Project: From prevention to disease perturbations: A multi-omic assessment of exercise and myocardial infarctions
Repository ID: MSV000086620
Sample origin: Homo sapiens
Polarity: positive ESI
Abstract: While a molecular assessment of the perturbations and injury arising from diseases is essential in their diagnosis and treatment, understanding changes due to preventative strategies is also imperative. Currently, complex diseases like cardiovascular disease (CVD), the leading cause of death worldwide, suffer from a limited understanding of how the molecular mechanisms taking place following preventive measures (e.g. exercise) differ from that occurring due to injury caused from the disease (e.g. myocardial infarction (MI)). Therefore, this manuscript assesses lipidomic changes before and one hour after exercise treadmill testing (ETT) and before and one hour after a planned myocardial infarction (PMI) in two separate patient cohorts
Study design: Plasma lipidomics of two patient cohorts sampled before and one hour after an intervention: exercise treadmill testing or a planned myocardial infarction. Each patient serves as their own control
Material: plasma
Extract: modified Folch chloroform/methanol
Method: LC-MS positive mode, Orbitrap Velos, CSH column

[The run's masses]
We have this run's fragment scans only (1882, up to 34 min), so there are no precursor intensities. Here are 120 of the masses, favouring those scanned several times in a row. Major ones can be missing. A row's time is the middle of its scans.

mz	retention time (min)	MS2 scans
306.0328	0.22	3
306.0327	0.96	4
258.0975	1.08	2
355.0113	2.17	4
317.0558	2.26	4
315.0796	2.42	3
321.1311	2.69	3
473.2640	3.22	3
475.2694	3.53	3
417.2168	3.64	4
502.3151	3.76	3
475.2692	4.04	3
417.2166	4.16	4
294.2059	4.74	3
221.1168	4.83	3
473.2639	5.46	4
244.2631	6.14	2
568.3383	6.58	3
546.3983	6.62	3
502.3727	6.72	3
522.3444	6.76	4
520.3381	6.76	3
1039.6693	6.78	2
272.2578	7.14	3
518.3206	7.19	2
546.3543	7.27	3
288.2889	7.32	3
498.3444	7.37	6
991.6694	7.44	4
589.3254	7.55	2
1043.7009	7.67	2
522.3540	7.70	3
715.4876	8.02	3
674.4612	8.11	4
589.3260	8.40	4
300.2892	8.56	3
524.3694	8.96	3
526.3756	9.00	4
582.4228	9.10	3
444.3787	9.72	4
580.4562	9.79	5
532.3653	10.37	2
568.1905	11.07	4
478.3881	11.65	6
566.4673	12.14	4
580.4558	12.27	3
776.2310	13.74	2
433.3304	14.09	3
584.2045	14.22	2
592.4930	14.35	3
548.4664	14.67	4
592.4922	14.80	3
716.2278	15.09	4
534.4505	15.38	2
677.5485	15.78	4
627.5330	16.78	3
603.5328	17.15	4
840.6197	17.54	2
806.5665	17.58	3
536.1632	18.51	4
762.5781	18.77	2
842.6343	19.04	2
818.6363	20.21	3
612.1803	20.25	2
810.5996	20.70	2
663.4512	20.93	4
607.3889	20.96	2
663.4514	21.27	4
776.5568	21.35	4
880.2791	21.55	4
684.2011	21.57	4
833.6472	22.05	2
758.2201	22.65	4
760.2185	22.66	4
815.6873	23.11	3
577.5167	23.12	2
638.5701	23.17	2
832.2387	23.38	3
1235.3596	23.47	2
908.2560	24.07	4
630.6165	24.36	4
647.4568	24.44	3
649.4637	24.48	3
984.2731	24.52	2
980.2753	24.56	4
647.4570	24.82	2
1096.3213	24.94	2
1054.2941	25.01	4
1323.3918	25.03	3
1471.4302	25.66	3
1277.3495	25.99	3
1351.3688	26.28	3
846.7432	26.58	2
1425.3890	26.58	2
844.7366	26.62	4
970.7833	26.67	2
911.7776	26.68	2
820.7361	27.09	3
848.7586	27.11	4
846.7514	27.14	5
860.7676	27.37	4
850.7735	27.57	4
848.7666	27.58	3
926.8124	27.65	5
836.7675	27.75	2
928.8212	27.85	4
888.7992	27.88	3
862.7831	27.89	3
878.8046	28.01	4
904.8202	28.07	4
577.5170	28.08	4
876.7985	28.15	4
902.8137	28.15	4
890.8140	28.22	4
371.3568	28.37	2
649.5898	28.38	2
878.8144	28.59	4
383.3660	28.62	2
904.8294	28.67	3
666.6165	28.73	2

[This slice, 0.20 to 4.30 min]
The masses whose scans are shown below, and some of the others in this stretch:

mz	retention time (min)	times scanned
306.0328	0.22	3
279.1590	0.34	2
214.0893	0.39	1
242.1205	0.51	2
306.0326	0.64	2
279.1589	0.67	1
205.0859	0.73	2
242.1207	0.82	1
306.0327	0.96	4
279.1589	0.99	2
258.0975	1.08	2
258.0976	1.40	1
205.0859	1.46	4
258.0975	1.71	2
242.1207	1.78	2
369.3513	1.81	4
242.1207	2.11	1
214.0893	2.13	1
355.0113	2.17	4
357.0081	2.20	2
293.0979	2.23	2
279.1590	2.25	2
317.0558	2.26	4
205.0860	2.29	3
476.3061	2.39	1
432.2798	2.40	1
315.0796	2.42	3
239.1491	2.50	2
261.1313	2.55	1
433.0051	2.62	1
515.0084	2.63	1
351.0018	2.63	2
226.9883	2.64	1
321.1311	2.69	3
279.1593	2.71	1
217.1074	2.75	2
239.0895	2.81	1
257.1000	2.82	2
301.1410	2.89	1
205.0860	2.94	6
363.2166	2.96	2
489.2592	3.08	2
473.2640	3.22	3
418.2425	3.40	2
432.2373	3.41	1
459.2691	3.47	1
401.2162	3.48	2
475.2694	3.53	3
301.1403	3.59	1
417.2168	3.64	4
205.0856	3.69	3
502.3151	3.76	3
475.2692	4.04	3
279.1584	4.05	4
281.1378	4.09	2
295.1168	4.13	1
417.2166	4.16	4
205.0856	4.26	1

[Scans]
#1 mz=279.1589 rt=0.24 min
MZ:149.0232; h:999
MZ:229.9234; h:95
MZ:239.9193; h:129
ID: Likely formula C16H22O4 ([M+H]+, ion C16H23O4+). Likely class: Benzene and substituted derivatives. This scan alone may not settle the call.
Assigned peaks: 149.0232 = C8H5O3+ (C8H18O lost)

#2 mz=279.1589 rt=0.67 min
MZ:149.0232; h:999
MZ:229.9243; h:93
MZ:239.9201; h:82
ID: Likely formula C16H22O4 ([M+H]+, ion C16H23O4+). Likely class: Benzene and substituted derivatives.
Assigned peaks: 149.0232 = C8H5O3+ (C8H18O lost)

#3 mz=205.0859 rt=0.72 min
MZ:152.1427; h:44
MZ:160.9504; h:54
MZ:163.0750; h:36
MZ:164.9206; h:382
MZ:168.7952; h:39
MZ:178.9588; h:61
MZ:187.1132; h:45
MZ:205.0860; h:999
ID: Ion formula probably C12H13O3+. This scan alone may not settle the call.

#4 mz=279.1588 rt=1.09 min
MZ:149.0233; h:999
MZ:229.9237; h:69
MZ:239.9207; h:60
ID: Likely formula C16H22O4 ([M+H]+, ion C16H23O4+). Likely class: Benzene and substituted derivatives.
Assigned peaks: 149.0233 = C8H5O3+ (C8H18O lost)

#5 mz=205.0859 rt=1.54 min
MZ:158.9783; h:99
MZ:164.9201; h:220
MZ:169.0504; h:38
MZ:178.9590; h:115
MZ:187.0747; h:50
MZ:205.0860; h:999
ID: Ion formula probably C12H13O3+. This scan alone may not settle the call.

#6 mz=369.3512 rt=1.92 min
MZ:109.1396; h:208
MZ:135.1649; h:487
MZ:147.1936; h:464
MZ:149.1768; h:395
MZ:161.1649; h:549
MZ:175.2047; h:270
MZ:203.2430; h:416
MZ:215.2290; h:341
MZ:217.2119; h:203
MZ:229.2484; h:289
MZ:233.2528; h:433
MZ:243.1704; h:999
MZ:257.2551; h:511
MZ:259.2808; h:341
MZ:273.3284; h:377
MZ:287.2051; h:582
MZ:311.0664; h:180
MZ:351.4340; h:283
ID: Ion formula C27H45+; adduct and structure open. This scan alone may not settle the call. Some main peaks are unassigned, so the spectrum may be mixed.

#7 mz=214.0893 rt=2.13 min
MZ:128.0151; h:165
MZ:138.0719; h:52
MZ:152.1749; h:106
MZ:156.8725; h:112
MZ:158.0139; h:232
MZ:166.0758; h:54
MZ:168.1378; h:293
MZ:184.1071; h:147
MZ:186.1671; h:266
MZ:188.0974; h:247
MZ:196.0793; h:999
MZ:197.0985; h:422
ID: Ion formula probably C10H16NO2S+. Some main peaks are unassigned, so the spectrum may be mixed.

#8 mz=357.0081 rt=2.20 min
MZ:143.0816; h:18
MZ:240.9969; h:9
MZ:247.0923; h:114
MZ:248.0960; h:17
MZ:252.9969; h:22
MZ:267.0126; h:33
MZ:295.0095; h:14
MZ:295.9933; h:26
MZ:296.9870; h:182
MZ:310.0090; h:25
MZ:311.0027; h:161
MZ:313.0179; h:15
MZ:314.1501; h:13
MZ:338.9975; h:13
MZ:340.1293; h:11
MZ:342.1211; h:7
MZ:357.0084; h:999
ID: Neutral losses: CH2O2 to 311.0027, C2H4O2 to 296.9870. Low-mass fragments fit 143.0816 C6H11N2O2+. No confident formula. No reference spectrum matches.

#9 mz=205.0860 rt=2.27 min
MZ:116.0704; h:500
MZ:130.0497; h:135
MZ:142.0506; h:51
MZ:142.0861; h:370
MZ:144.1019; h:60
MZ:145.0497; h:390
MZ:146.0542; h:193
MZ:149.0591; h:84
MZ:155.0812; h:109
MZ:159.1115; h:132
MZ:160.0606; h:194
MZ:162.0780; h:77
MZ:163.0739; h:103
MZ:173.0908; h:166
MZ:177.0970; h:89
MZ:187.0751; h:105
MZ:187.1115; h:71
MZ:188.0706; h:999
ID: Ion formula probably C12H13O3+. This scan alone may not settle the call.

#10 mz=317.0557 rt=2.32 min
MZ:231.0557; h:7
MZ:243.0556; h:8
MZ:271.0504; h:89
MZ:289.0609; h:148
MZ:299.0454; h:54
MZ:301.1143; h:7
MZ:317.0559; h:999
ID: Neutral losses: H2O to 299.0454, CO to 289.0609, CH2O2 to 271.0504. Candidate ion formulas, none certain: C13H14N2NaO4S+, score 0.52. The first would be C13H14N2O4S as [M+Na]+. If C13H14N2NaO4S+: fragments: 299.0454 C13H12N2NaO3S+, 289.0609 C12H14N2NaO3S+, 271.0504 C12H12N2NaO2S+, 243.0556 C11H12N2NaOS+, 231.0557 C10H12N2NaOS+. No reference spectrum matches.

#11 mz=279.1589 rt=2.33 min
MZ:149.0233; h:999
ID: Likely formula C16H22O4 ([M+H]+, ion C16H23O4+).
Assigned peaks: 149.0233 = C8H5O3+ (C8H18O lost)
Chance of each structure for C16H22O4 [M+H]+: Dibutyl phthalate, CCCCOC(=O)c1ccccc1C(=O)OCCCC 0.27 | Diisobutyl phthalate, CC(C)COC(=O)c1ccccc1C(=O)OCC(C)C 0.05 | Octyl hydrogen phthalate, CCCCCCCCOC(=O)c1ccccc1C(=O)O 0.04 | none of these 0.64

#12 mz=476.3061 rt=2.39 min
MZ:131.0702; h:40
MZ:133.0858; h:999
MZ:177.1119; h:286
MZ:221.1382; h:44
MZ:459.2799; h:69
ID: [M+NH4]+ of C20H42O11, probably decaethylene glycol, OCCOCCOCCOCCOCCOCCOCCOCCOCCOCCO. Likely class: Organooxygen compounds.
Assigned peaks: 131.0702 = C6H11O3+ | 133.0858 = C6H13O3+ (piece *CCOCCOCCO) | 177.1119 = C8H17O4+ (piece *CCOCCOCCOCCO) | 221.1382 = C10H21O5+ (piece *CCOCCOCCOCCOCCO) | 459.2799 = C20H43O11+ (NH3 lost)
Chance of each structure for C20H42O11 [M+NH4]+: decaethylene glycol, OCCOCCOCCOCCOCCOCCOCCOCCOCCOCCO 0.87 | none of these 0.13

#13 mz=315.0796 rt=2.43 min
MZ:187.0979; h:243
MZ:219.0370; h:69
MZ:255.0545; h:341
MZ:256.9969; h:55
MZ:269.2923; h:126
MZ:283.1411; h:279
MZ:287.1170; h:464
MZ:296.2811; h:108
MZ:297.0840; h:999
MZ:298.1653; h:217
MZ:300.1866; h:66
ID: Ion formula probably C10H16N2NaO8+. This ion alone may not settle the call. Some main peaks are unassigned, so the spectrum may be mixed.

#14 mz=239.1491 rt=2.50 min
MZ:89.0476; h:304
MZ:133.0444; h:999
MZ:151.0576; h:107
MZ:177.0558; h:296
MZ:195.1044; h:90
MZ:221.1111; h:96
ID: Ion formula C10H23O6+; adduct and structure open. This scan alone may not settle the call. Some main peaks are unassigned, so the spectrum may be mixed.

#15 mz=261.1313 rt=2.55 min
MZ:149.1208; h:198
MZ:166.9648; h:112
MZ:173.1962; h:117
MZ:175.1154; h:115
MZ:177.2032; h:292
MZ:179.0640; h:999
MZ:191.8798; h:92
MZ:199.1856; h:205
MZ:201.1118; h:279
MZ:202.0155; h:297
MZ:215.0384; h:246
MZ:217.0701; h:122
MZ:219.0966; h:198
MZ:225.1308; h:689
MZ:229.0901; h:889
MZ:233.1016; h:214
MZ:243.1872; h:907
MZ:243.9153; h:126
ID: Ion formula probably C10H22NaO6+. This ion alone may not settle the call. Some main peaks are unassigned, so the spectrum may be mixed.

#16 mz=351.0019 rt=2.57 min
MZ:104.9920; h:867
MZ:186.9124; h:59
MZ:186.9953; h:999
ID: Likely salt cluster ion: C8H12O8Na5+.

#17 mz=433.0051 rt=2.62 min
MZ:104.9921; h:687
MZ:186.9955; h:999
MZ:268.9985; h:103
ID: Likely salt cluster ion: C10H15O10Na6+.

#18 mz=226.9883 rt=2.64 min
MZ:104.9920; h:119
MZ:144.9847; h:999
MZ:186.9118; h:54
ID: Likely salt cluster ion: C4H7O5Na4+.

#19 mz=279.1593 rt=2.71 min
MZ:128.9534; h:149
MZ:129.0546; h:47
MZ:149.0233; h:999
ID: Likely formula C16H22O4 ([M+H]+, ion C16H23O4+). Likely class: Benzene and substituted derivatives.
Assigned peaks: 129.0546 = C6H9O3+ (C10H14O lost) | 149.0233 = C8H5O3+ (C8H18O lost)

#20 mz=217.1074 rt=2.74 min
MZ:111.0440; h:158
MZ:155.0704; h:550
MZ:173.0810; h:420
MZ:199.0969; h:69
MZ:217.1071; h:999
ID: Neutral losses: H2O to 199.0969. Low-mass fragments fit 155.0704 C8H11O3+, 111.0440 C6H7O2+. No confident formula. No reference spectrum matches.

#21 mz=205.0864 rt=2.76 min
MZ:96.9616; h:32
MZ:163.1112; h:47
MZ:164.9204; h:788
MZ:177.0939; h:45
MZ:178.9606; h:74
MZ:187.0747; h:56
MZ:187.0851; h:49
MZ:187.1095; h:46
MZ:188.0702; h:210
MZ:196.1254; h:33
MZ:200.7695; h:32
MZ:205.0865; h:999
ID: Ion formula probably C12H13O3+. This scan alone may not settle the call.

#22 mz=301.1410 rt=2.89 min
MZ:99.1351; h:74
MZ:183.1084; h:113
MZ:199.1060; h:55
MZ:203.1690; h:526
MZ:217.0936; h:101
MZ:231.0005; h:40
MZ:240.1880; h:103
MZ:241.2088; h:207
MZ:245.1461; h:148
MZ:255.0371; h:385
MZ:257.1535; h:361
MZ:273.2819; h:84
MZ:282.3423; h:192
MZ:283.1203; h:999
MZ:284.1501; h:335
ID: Ion formula probably C16H22NaO4+. This ion alone may not settle the call.

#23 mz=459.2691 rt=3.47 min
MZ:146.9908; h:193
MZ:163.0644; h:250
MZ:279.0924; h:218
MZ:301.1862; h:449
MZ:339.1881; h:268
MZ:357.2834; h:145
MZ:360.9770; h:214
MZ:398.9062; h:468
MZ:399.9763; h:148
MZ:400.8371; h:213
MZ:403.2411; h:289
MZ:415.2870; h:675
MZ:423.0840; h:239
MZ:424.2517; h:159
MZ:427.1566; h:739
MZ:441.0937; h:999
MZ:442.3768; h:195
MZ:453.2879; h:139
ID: Ion formula C22H39N2O8+; adduct and structure open. This ion alone may not settle the call. Some main peaks are unassigned, so the spectrum may be mixed.

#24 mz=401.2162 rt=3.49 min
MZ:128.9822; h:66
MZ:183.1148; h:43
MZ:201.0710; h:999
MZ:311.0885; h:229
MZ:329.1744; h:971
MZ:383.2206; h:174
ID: Ion formula probably C20H33O8+.

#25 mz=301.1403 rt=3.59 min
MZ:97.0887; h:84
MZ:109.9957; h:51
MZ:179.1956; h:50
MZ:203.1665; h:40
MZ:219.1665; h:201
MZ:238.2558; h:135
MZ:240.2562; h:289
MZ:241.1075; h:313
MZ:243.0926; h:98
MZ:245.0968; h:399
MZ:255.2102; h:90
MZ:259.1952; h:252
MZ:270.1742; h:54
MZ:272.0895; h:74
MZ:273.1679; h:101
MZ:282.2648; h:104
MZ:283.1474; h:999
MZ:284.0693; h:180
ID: Ion formula C16H22NaO4+; adduct and structure open. This ion alone may not settle the call.

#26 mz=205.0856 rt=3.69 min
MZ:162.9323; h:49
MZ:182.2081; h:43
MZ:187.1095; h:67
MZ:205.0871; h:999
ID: Ion formula probably C12H13O3+. This scan alone may not settle the call.

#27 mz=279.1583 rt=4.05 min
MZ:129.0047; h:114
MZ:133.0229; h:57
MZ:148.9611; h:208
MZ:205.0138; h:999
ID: Ion formula C16H23O4+; adduct and structure open. This scan alone may not settle the call. Some main peaks are unassigned, so the spectrum may be mixed.

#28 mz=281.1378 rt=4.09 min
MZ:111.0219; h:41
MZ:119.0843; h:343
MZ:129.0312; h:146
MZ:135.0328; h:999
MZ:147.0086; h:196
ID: Ion formula C15H21O5+; adduct and structure open. This scan alone may not settle the call. Some main peaks are unassigned, so the spectrum may be mixed.

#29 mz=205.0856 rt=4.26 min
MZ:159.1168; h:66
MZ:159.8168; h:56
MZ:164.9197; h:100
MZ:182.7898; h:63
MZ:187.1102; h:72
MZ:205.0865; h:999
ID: Ion formula probably C12H13O3+. This scan alone may not settle the call.

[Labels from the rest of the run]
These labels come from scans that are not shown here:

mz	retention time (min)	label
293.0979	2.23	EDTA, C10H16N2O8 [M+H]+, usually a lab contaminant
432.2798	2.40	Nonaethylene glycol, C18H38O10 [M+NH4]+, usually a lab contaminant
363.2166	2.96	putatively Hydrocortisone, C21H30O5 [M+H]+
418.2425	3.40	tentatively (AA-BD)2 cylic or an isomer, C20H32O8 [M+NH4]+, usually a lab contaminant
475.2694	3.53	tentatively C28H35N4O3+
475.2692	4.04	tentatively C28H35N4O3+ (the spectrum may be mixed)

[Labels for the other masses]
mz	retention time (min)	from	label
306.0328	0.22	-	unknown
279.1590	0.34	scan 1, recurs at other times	probably C16H22O4 [M+H]+ (perhaps background, or a peak's tail)
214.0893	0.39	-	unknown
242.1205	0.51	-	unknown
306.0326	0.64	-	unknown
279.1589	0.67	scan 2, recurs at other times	probably C16H22O4 [M+H]+ (perhaps background, or a peak's tail)
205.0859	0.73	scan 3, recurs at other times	tentatively C12H13O3+ (perhaps background, or a peak's tail)
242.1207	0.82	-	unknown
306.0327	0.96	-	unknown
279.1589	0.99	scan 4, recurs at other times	probably C16H22O4 [M+H]+ (perhaps background, or a peak's tail)
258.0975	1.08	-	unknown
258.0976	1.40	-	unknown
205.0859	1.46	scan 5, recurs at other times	tentatively C12H13O3+ (perhaps background, or a peak's tail)
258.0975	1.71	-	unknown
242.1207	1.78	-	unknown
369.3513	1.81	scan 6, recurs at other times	probably C27H45+ (the spectrum may be mixed) (perhaps background, or a peak's tail)
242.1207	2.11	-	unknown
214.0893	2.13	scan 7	tentatively C10H16NO2S+ (the spectrum may be mixed)
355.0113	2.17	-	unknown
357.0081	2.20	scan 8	unknown
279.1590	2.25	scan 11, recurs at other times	probably C16H22O4 [M+H]+ (perhaps background, or a peak's tail)
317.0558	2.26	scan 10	unknown
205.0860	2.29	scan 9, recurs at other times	tentatively C12H13O3+ (perhaps background, or a peak's tail)
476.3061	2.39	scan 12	likely decaethylene glycol, C20H42O11 [M+NH4]+, usually a lab contaminant
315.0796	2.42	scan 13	tentatively C10H16N2NaO8+ (the spectrum may be mixed)
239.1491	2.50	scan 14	probably C10H23O6+ (the spectrum may be mixed)
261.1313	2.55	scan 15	tentatively C10H22NaO6+ (the spectrum may be mixed)
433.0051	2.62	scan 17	probably a salt cluster ion
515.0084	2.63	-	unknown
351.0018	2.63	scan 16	probably a salt cluster ion
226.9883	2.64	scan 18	probably a salt cluster ion
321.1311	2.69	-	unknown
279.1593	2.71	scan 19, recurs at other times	probably C16H22O4 [M+H]+ (perhaps background, or a peak's tail)
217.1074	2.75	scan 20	unknown
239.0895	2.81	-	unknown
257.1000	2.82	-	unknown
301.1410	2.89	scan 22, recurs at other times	tentatively C16H22NaO4+ (perhaps background, or a peak's tail)
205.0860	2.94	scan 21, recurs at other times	tentatively C12H13O3+ (perhaps background, or a peak's tail)
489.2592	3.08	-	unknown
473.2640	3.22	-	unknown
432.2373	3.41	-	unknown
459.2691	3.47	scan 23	probably C22H39N2O8+ (the spectrum may be mixed)
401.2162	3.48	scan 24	tentatively C20H33O8+
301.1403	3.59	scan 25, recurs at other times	probably C16H22NaO4+ (perhaps background, or a peak's tail)
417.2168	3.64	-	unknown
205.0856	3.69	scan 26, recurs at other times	tentatively C12H13O3+ (perhaps background, or a peak's tail)
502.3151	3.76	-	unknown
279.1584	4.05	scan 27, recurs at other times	probably C16H23O4+ (the spectrum may be mixed) (perhaps background, or a peak's tail)
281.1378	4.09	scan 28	probably C15H21O5+ (the spectrum may be mixed)
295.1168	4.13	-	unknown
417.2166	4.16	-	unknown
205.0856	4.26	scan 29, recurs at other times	tentatively C12H13O3+ (perhaps background, or a peak's tail)